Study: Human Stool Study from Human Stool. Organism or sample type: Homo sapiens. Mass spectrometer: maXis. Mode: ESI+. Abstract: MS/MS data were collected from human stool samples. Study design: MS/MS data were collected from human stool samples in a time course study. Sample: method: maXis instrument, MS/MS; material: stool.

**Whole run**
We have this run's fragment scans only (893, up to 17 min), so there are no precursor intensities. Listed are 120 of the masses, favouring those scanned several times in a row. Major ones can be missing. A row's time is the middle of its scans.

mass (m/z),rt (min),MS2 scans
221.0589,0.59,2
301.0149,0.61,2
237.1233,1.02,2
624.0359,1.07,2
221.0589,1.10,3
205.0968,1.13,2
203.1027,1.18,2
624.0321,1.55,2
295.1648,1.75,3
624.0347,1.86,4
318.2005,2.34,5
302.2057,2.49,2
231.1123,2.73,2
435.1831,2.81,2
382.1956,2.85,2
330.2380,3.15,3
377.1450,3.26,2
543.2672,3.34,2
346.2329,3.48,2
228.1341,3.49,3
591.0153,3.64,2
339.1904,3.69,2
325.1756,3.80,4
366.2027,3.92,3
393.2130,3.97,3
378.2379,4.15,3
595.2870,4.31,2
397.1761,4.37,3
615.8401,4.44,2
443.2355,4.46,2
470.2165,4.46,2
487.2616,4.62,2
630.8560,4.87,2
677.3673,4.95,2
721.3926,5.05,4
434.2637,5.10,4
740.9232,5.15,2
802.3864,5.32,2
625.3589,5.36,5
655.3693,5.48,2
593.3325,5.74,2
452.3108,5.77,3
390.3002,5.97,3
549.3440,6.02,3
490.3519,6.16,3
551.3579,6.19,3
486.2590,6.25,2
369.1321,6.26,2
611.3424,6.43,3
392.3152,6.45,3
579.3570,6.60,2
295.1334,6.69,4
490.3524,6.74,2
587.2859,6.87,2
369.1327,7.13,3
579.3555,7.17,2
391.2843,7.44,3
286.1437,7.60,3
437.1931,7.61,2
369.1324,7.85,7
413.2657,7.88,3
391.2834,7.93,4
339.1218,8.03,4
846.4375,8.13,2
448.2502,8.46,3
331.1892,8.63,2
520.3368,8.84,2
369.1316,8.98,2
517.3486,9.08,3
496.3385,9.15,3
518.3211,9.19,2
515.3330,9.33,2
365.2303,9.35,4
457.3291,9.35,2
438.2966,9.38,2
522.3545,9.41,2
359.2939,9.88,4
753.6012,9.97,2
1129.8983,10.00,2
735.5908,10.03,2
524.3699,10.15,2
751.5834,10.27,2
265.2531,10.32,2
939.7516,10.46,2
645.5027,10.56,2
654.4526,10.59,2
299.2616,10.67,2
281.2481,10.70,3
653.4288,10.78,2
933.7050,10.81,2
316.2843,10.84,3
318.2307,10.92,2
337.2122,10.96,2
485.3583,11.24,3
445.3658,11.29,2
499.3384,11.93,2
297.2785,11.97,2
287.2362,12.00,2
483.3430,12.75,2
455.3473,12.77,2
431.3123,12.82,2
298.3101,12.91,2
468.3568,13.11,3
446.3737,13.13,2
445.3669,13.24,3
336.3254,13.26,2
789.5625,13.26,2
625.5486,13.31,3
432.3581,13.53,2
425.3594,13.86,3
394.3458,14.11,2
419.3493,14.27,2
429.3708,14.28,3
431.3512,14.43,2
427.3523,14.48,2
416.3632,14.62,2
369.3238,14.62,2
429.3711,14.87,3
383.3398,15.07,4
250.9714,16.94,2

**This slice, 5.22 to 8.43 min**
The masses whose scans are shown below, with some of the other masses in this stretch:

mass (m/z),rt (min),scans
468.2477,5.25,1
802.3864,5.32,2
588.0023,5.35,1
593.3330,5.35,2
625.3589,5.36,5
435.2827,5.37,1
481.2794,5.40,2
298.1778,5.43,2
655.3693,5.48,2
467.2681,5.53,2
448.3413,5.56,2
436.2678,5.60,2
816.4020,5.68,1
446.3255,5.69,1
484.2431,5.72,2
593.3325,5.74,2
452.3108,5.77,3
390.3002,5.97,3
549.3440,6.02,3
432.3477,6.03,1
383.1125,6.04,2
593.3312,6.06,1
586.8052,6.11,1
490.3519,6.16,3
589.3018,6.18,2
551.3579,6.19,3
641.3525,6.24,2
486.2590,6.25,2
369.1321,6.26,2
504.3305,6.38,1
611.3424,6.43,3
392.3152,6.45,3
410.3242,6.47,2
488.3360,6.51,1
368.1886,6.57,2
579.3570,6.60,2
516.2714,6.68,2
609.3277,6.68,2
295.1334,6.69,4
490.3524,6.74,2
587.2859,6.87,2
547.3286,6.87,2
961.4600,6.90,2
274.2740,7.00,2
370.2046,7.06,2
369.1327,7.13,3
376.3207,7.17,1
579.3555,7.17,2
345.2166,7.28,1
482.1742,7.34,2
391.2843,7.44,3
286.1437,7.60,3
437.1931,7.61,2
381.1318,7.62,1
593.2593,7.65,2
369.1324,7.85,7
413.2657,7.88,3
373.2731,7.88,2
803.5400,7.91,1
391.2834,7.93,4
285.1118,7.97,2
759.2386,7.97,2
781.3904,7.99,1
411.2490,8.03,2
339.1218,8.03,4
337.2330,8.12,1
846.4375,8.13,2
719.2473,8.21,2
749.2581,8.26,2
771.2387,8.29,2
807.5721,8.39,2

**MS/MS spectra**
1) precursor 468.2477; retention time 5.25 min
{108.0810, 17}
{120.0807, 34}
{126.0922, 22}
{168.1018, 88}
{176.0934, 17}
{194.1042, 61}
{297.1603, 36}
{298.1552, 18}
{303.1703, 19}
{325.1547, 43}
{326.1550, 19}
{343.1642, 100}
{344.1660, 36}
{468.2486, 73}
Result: Level 4: C26H34N3O5+.
Peak formulas, by exact mass:
  468.2486: C26H34N3O5+ precursor
  343.1642: C19H23N2O4+
  326.1550: C23H20NO+
  325.1547: C19H21N2O3+
  303.1703: C17H23N2O3+
  298.1552: C17H20N3O2+
  297.1603: C18H21N2O2+
  194.1042: C10H14N2O2+•
  168.1018: C9H14NO2+
  126.0922: C7H12NO+
  120.0807: C8H10N+
  108.0810: C7H10N+

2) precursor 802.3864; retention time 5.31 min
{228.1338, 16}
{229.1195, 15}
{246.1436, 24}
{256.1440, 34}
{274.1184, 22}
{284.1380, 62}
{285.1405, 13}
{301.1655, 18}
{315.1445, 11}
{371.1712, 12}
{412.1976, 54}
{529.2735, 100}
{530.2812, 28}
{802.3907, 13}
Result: C40H52N9O9+; most likely C40H51N9O9 as [M+H]+. No structure assigned. Confidence 0.91. Likely class: Carboxylic acids and derivatives.
Chance of each structure for C40H51N9O9 [M+H]+:
  CC(C)C(NC(=O)C(CCC(N)=O)NC(=O)C(Cc1c[nH]c2ccccc12)NC(=O)C1CCCN1C(=O)C(Cc1c[nH]c2ccccc12)NC(=O)C(N)CO)C(=O)O (in silico) (0.18)
  something else (0.82)
Peak formulas, by exact mass:
  802.3907: C40H52N9O9+ precursor
  274.1184: C14H16N3O3+
  256.1440: C15H18N3O+
  228.1338: C10H18N3O3+

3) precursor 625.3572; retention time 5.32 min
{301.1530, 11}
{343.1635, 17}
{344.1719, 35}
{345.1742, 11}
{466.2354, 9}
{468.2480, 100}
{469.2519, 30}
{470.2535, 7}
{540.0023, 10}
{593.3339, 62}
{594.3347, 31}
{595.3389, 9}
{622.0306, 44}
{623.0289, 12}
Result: C34H49N4O7+; most likely C34H48N4O7 as [M+H]+. No structure assigned. Confidence 0.93.
Peak formulas, by exact mass:
  593.3339: C33H45N4O6+ (loss of CH4O)
  468.2480: C26H34N3O5+
  344.1719: C16H26NO7+
  301.1530: C14H23NO6+•

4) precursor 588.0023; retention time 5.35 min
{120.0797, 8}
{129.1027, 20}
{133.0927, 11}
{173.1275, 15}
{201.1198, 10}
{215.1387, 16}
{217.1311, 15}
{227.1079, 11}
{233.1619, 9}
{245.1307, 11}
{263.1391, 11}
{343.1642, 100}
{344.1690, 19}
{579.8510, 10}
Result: Low-mass fragments fit 129.1027 C6H13N2O+.

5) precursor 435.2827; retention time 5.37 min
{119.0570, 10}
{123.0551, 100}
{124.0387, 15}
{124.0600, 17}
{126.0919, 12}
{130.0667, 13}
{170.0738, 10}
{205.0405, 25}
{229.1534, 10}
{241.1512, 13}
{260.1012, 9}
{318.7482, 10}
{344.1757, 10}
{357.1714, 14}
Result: Low-mass fragments fit 126.0919 C7H12NO+.

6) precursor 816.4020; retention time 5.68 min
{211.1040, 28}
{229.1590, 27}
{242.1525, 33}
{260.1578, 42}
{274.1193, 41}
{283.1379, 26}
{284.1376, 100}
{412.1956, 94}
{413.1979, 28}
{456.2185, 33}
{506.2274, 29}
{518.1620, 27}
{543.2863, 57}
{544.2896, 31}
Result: C41H54N9O9+; most likely C41H53N9O9 as [M+H]+. No structure assigned. Confidence 0.87. Likely class: Polypeptides. A better scan would help confirm this.
Peak formulas, by exact mass:
  518.1620: C21H24N7O9+
  284.1376: C12H14N9+
  274.1193: C14H16N3O3+
  229.1590: C16H21O+

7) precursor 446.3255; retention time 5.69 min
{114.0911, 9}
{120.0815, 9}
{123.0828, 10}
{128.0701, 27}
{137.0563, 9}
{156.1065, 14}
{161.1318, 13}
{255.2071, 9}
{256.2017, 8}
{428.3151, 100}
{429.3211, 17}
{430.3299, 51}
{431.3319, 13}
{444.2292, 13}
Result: Composition C27H44NO4+; not identified further. Confidence 0.97.
Peak formulas, by exact mass:
  428.3151: C27H42NO3+ (loss of H2O)
  161.1318: C12H17+
  128.0701: C6H10NO2+
  120.0815: C8H10N+
  114.0911: C6H12NO+

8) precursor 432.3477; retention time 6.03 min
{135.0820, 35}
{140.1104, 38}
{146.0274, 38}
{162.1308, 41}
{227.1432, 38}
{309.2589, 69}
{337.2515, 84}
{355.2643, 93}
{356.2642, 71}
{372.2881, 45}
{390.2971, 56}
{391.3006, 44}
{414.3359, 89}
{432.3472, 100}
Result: Best ion formula, uncertain: C27H46NO3+.

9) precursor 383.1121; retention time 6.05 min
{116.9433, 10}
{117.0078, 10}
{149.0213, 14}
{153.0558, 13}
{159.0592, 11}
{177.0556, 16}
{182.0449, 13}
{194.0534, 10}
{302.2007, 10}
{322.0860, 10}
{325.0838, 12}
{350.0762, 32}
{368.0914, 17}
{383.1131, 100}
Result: Composition C21H19O7+; not identified further. A better scan would help confirm this.

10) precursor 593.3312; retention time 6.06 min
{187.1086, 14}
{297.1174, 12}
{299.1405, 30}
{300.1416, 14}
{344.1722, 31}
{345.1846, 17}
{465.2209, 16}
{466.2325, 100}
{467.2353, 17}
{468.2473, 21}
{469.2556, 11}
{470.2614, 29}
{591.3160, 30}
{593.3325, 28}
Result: C33H45N4O6+; most likely C33H44N4O6 as [M+H]+. No structure assigned. Confidence 0.92. Likely class: Tetrapyrroles and derivatives.
Peak formulas, by exact mass:
  593.3325: C33H45N4O6+ precursor
  469.2556: C26H35N3O5+•
  468.2473: C26H34N3O5+
  466.2325: C26H32N3O5+
  345.1846: C24H25O2+
  344.1722: C19H24N2O4+•
  299.1405: C17H19N2O3+
  187.1086: C8H15N2O3+

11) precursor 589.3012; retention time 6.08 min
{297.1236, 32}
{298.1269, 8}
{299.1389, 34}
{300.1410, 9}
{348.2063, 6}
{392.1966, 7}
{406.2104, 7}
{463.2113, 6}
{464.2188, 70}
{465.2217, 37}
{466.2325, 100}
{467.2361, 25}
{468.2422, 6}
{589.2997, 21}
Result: C33H41N4O6+; most likely C33H40N4O6 as [M+H]+. No structure assigned. Confidence 0.95. Likely class: Tetrapyrroles and derivatives.
Chance of each structure for C33H40N4O6 [M+H]+:
  CC=C1C(=CC2=NC(=Cc3[nH]c(CC4NC(=O)C(CC)=C4C)c(C)c3CCC(=O)O)C(CCC(=O)O)=C2C)NC(=O)C1C (in silico) (0.12)
  something else (0.88)
Peak formulas, by exact mass:
  589.2997: C33H41N4O6+ precursor
  466.2325: C26H32N3O5+
  464.2188: C26H30N3O5+
  463.2113: C28H31O6+
  392.1966: C23H26N3O3+
  348.2063: C22H26N3O+
  299.1389: C17H19N2O3+
  297.1236: C17H17N2O3+

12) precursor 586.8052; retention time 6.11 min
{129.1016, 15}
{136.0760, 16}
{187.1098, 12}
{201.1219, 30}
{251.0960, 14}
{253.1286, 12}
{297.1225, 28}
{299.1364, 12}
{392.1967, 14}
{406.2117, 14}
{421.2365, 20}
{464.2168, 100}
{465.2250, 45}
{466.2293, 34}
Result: Low-mass fragments fit 136.0760 C8H10NO+.

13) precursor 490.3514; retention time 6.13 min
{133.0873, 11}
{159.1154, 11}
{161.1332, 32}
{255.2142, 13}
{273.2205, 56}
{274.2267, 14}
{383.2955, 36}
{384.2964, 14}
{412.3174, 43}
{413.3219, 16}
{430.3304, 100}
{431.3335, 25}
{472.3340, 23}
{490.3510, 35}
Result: C29H48NO5+; most likely C29H47NO5 as [M+H]+. No structure assigned. Confidence 0.91.
Chance of each structure for C29H47NO5 [M+H]+:
  CC(=O)OC1CC(CO)CNC12OC1CC3C4CCC5CC(O)CCC5(C)C4CCC3(C)C1C2C (in silico) (0.15)
  CC(=O)OC1CCC2(C)C(CCC3C2CCC2(C)C3CC3OC4(NCC(CO)CC4O)C(C)C32)C1 (in silico) (0.03)
  something else (0.82)
Peak formulas, by exact mass:
  490.3510: C29H48NO5+ precursor
  430.3304: C27H44NO3+ (loss of C2H4O2)
  383.2955: C26H39O2+
  273.2205: C19H29O+
  161.1332: C12H17+

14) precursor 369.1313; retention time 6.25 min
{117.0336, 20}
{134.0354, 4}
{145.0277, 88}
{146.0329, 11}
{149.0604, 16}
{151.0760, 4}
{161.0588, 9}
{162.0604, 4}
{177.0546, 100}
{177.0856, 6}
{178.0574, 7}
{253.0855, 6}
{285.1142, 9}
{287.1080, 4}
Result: [M+H]+ of C21H20O6: curcumin, COc1cc(C=CC(=O)CC(=O)C=Cc2ccc(O)c(OC)c2)ccc1O, or an isomer much like it. Confidence 0.96.
Chance of each structure for C21H20O6 [M+H]+:
  curcumin, COc1cc(C=CC(=O)CC(=O)C=Cc2ccc(O)c(OC)c2)ccc1O (0.42)
  something else (0.58)
Peak formulas, by exact mass:
  253.0855: C16H13O3+
  177.0546: C10H9O3+
  151.0760: C9H11O2+
  149.0604: C9H9O2+
  145.0277: C9H5O2+
  117.0336: C8H5O+

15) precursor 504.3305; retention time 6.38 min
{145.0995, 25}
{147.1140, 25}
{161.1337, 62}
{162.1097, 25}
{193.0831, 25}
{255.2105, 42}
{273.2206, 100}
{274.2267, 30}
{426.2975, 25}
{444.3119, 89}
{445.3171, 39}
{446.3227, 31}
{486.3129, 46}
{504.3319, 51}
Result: Best ion formula, uncertain: C29H46NO6+.

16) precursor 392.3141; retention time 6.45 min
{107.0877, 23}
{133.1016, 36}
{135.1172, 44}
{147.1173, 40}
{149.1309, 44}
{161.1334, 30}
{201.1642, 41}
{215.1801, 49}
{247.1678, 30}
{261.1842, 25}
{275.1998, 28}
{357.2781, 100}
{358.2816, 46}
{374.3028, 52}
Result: Composition C24H42NO3+; not identified further. Confidence 0.90. Likely class: Steroids and steroid derivatives.
Peak formulas, by exact mass:
  357.2781: C24H37O2+ (loss of H2O + NH3)
  275.1998: C18H27O2+
  261.1842: C17H25O2+
  215.1801: C16H23+
  201.1642: C15H21+
  161.1334: C12H17+
  147.1173: C11H15+
  135.1172: C10H15+
  133.1016: C10H13+

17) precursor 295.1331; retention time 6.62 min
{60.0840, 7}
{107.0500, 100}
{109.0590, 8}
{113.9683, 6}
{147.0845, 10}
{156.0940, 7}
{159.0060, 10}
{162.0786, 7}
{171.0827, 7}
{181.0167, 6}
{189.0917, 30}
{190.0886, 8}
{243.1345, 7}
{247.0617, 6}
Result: Best ion formula, uncertain: C19H19O3+. A better scan would help confirm this. Confidence 0.76.
Chance of each structure for C19H18O3 [M+H]+:
  1,7-bis(4-hydroxyphenyl)hepta-4E-6E-dien-3-one, O=C(C=CC=Cc1ccc(O)cc1)CCc1ccc(O)cc1 (0.14)
  something else (0.86)
Peak formulas, by exact mass:
  189.0917: C12H13O2+
  107.0500: C7H7O+

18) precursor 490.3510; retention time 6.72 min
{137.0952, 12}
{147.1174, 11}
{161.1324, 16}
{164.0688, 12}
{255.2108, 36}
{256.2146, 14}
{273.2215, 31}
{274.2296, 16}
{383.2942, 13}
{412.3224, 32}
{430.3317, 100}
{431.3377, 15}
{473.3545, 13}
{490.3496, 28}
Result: Composition C29H48NO5+; not identified further. Confidence 0.98. Likely class: Steroids and steroid derivatives.
Chance of each structure for C29H47NO5 [M+H]+:
  CC(=O)OC1CC2C3CCC4C(=O)C(O)CCC4(C)C3CCC2(C)C1C(C)C1NCC(C)CC1O (0.06)
  CC(=O)OC1CC(CO)CNC12OC1CC3C4CCC5CC(O)CCC5(C)C4CCC3(C)C1C2C (in silico) (0.04)
  something else (0.90)
Peak formulas, by exact mass:
  490.3496: C29H48NO5+ precursor
  430.3317: C27H44NO3+ (loss of C2H4O2)
  412.3224: C27H42NO2+ (loss of C2H6O3)
  383.2942: C26H39O2+
  274.2296: C19H30O+•
  273.2215: C19H29O+
  255.2108: C19H27+
  161.1324: C12H17+
  147.1174: C11H15+

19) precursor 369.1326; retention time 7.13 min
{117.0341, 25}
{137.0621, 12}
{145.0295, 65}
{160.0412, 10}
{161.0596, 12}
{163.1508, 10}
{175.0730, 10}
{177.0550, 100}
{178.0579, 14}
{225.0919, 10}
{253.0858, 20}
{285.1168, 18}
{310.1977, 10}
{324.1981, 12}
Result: C21H21O6+; most likely C21H20O6 as [M+H]+. No structure assigned. Confidence 0.90.
Peak formulas, by exact mass:
  253.0858: C16H13O3+
  225.0919: C15H13O2+
  177.0550: C10H9O3+
  161.0596: C10H9O2+
  145.0295: C9H5O2+
  117.0341: C8H5O+

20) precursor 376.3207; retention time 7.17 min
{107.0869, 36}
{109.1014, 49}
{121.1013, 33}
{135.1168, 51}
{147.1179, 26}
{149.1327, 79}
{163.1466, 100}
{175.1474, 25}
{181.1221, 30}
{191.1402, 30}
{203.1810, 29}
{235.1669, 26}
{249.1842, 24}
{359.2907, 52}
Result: Composition C24H42NO2+; not identified further.

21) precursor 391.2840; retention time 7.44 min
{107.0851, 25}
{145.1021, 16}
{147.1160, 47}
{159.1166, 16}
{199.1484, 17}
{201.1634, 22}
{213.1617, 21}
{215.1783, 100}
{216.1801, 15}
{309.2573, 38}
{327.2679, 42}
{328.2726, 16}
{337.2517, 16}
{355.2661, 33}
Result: Putatively 12-Ketolithocholic acid (C24H38O4, [M+H]+): CC(CCC(=O)O)C1CCC2C3CCC4CC(O)CCC4(C)C3CC(=O)C12C.
Peak formulas, by exact mass:
  337.2517: C24H33O+ (loss of 3 H2O)
  327.2679: C23H35O+ (loss of CH2O2 + H2O)
  309.2573: C23H33+
  201.1634: C15H21+
  199.1484: C15H19+
  159.1166: C12H15+
  147.1160: C11H15+
  145.1021: C11H13+
  107.0851: C8H11+

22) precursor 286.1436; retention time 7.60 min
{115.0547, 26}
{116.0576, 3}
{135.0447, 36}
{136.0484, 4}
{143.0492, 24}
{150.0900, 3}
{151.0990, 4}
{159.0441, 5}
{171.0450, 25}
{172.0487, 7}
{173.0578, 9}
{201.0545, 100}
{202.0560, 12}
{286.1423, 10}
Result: Tentative: Piperine (C17H19NO3, [M+H]+), O=C(C=CC=Cc1ccc2c(c1)OCO2)N1CCCCC1, or a close isomer. Compound class: Alkaloids and derivatives.
Peak formulas, by exact mass:
  286.1423: C17H20NO3+ precursor
  201.0545: C12H9O3+ (loss of C5H11N)
  171.0450: C11H7O2+
  159.0441: C10H7O2+
  143.0492: C10H7O+
  135.0447: C8H7O2+
  115.0547: C9H7+

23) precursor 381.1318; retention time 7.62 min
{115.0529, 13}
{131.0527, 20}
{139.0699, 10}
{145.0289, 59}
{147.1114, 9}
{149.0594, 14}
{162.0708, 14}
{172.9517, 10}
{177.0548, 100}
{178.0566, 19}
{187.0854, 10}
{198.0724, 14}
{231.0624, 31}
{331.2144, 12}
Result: Best ion formula, uncertain: C22H21O6+. Confidence 0.53.
Peak formulas, by exact mass:
  177.0548: C10H9O3+
  149.0594: C9H9O2+
  145.0289: C9H5O2+

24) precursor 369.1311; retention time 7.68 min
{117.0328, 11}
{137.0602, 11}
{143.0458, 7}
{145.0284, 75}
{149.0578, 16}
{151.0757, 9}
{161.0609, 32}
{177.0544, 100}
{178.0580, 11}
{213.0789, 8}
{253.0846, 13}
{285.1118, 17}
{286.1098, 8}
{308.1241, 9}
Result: [M+H]+ of C21H20O6: curcumin, COc1cc(C=CC(=O)CC(=O)C=Cc2ccc(O)c(OC)c2)ccc1O, or an isomer much like it. Confidence 0.95. Likely class: Diarylheptanoids.
Chance of each structure for C21H20O6 [M+H]+:
  curcumin, COc1cc(C=CC(=O)CC(=O)C=Cc2ccc(O)c(OC)c2)ccc1O (0.42)
  something else (0.58)
Peak formulas, by exact mass:
  285.1118: C17H17O4+ (loss of C4H4O2)
  253.0846: C16H13O3+
  177.0544: C10H9O3+
  151.0757: C9H11O2+
  145.0284: C9H5O2+
  137.0602: C8H9O2+
  117.0328: C8H5O+

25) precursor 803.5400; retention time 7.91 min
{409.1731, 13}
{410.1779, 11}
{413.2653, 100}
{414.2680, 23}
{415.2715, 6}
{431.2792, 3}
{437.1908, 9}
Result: Composition C48H76NaO8+; not identified further. Confidence 0.98. Likely class: Steroids and steroid derivatives.
Peak formulas, by exact mass:
  413.2653: C24H38NaO4+

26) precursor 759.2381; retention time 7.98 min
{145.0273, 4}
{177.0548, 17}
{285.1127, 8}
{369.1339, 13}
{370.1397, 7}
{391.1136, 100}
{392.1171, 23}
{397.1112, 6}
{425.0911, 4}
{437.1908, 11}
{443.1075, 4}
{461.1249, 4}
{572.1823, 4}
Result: Composition C42H40NaO12+; not identified further. Confidence 0.99.
Peak formulas, by exact mass:
  437.1908: C33H25O+
  369.1339: C21H21O6+
  285.1127: C17H17O4+
  177.0548: C10H9O3+

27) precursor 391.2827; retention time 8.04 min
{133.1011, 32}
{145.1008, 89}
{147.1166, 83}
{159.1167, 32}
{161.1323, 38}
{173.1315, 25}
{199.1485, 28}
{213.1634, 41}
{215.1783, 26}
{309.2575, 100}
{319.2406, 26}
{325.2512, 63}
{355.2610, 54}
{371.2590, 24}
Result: Formula C24H38O4, ion [M+H]+. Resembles 12-Ketolithocholic acid (CC(CCC(=O)O)C1CCC2C3CCC4CC(O)CCC4(C)C3CC(=O)C12C) but not peak for peak; possibly an isomer.
Peak formulas, by exact mass:
  319.2406: C24H31+
  309.2575: C23H33+
  213.1634: C16H21+
  199.1485: C15H19+
  161.1323: C12H17+
  159.1167: C12H15+
  147.1166: C11H15+
  145.1008: C11H13+
  133.1011: C10H13+

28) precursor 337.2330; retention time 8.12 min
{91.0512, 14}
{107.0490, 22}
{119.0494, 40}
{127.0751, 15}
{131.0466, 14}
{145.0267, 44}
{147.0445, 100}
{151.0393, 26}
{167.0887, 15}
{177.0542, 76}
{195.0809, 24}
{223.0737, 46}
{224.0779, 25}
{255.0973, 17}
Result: Unknown.

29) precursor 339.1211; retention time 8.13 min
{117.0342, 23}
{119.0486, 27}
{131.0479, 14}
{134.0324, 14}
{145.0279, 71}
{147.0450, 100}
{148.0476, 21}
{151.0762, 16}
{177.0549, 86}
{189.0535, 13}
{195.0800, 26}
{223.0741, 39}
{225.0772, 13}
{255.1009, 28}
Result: Level 3: C20H18O5 | [M+H]+ | Demethoxycurcumin or isomer | COc1cc(C=CC(=O)CC(=O)C=Cc2ccc(O)cc2)ccc1O.
Peak formulas, by exact mass:
  255.1009: C16H15O3+ (loss of C4H4O2)
  195.0800: C14H11O+
  177.0549: C10H9O3+
  151.0762: C9H11O2+
  147.0450: C9H7O2+
  145.0279: C9H5O2+
  119.0486: C8H7O+
  117.0342: C8H5O+

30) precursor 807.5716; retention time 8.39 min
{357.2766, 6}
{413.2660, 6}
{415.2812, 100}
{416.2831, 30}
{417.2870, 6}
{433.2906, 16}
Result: Composition C48H80NaO8+; not identified further. Confidence 1.00. Likely class: Steroids and steroid derivatives.
Peak formulas, by exact mass:
  415.2812: C24H40NaO4+
  413.2660: C24H38NaO4+
  357.2766: C22H38NaO2+

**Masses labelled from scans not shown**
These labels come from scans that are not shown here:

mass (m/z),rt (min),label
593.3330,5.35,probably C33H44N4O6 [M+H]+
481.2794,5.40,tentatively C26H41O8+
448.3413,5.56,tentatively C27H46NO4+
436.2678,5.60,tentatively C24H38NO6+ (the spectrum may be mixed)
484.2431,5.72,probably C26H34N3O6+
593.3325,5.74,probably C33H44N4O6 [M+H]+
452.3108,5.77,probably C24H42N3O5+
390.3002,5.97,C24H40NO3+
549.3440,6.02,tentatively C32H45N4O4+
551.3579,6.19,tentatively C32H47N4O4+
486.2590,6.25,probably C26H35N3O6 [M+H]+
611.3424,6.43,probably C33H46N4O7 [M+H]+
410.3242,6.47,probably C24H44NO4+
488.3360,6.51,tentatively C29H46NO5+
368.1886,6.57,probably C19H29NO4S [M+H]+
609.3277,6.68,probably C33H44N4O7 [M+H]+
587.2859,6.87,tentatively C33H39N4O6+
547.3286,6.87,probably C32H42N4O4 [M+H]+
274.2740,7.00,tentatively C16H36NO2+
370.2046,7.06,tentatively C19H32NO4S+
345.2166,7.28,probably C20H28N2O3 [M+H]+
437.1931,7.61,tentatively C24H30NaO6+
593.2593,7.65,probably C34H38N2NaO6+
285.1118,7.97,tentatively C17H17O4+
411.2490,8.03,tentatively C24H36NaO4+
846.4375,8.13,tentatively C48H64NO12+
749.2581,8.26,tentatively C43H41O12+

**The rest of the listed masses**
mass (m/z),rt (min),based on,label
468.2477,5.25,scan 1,C26H34N3O5+
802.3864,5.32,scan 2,probably C40H51N9O9 [M+H]+
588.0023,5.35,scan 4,not assigned
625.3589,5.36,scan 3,probably C34H48N4O7 [M+H]+
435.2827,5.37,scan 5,not assigned
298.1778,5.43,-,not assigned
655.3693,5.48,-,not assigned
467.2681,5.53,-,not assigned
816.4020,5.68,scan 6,probably C41H53N9O9 [M+H]+
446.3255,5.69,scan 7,C27H44NO4+
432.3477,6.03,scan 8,tentatively C27H46NO3+
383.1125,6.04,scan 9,probably C21H19O7+
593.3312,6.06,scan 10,probably C33H44N4O6 [M+H]+
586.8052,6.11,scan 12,not assigned
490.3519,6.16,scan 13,probably C29H47NO5 [M+H]+
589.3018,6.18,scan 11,probably C33H40N4O6 [M+H]+
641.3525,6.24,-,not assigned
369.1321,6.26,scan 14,"curcumin or an isomer, C21H20O6 [M+H]+"
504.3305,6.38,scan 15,tentatively C29H46NO6+
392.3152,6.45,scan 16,C24H42NO3+
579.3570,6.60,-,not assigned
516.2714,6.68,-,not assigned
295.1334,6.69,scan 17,tentatively C19H19O3+
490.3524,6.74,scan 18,C29H48NO5+
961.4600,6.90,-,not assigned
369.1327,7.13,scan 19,probably C21H20O6 [M+H]+
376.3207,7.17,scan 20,probably C24H42NO2+
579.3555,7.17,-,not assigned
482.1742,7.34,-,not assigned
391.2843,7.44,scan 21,"putatively 12-Ketolithocholic acid, C24H38O4 [M+H]+"
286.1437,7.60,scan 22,"tentatively Piperine or an isomer, C17H19NO3 [M+H]+"
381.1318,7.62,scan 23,tentatively C22H21O6+
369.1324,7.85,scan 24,"curcumin or an isomer, C21H20O6 [M+H]+"
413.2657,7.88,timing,probably [M+Na]+ of the molecule that gives 391.2834 (tentatively 12-Ketolithocholic acid or an isomer)
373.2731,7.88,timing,probably [M+H-H2O]+ of the molecule that gives 391.2834 (tentatively 12-Ketolithocholic acid or an isomer)
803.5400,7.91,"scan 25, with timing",probably [2M+Na]+ of the molecule that gives 391.2834 (tentatively 12-Ketolithocholic acid or an isomer)
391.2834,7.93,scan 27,"tentatively 12-Ketolithocholic acid or an isomer, C24H38O4 [M+H]+"
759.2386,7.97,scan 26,C42H40NaO12+
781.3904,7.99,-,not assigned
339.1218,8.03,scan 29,"tentatively Demethoxycurcumin or an isomer, C20H18O5 [M+H]+"
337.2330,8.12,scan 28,not assigned
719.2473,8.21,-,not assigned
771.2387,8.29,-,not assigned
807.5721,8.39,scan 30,C48H80NaO8+

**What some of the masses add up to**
- At 7.93 min, 4 masses probably come from one molecule, tentatively 12-Ketolithocholic acid or an isomer (C24H38O4): 391.2834 [M+H]+, 413.2657 [M+Na]+, 373.2731 [M+H-H2O]+ and 803.5400 [2M+Na]+.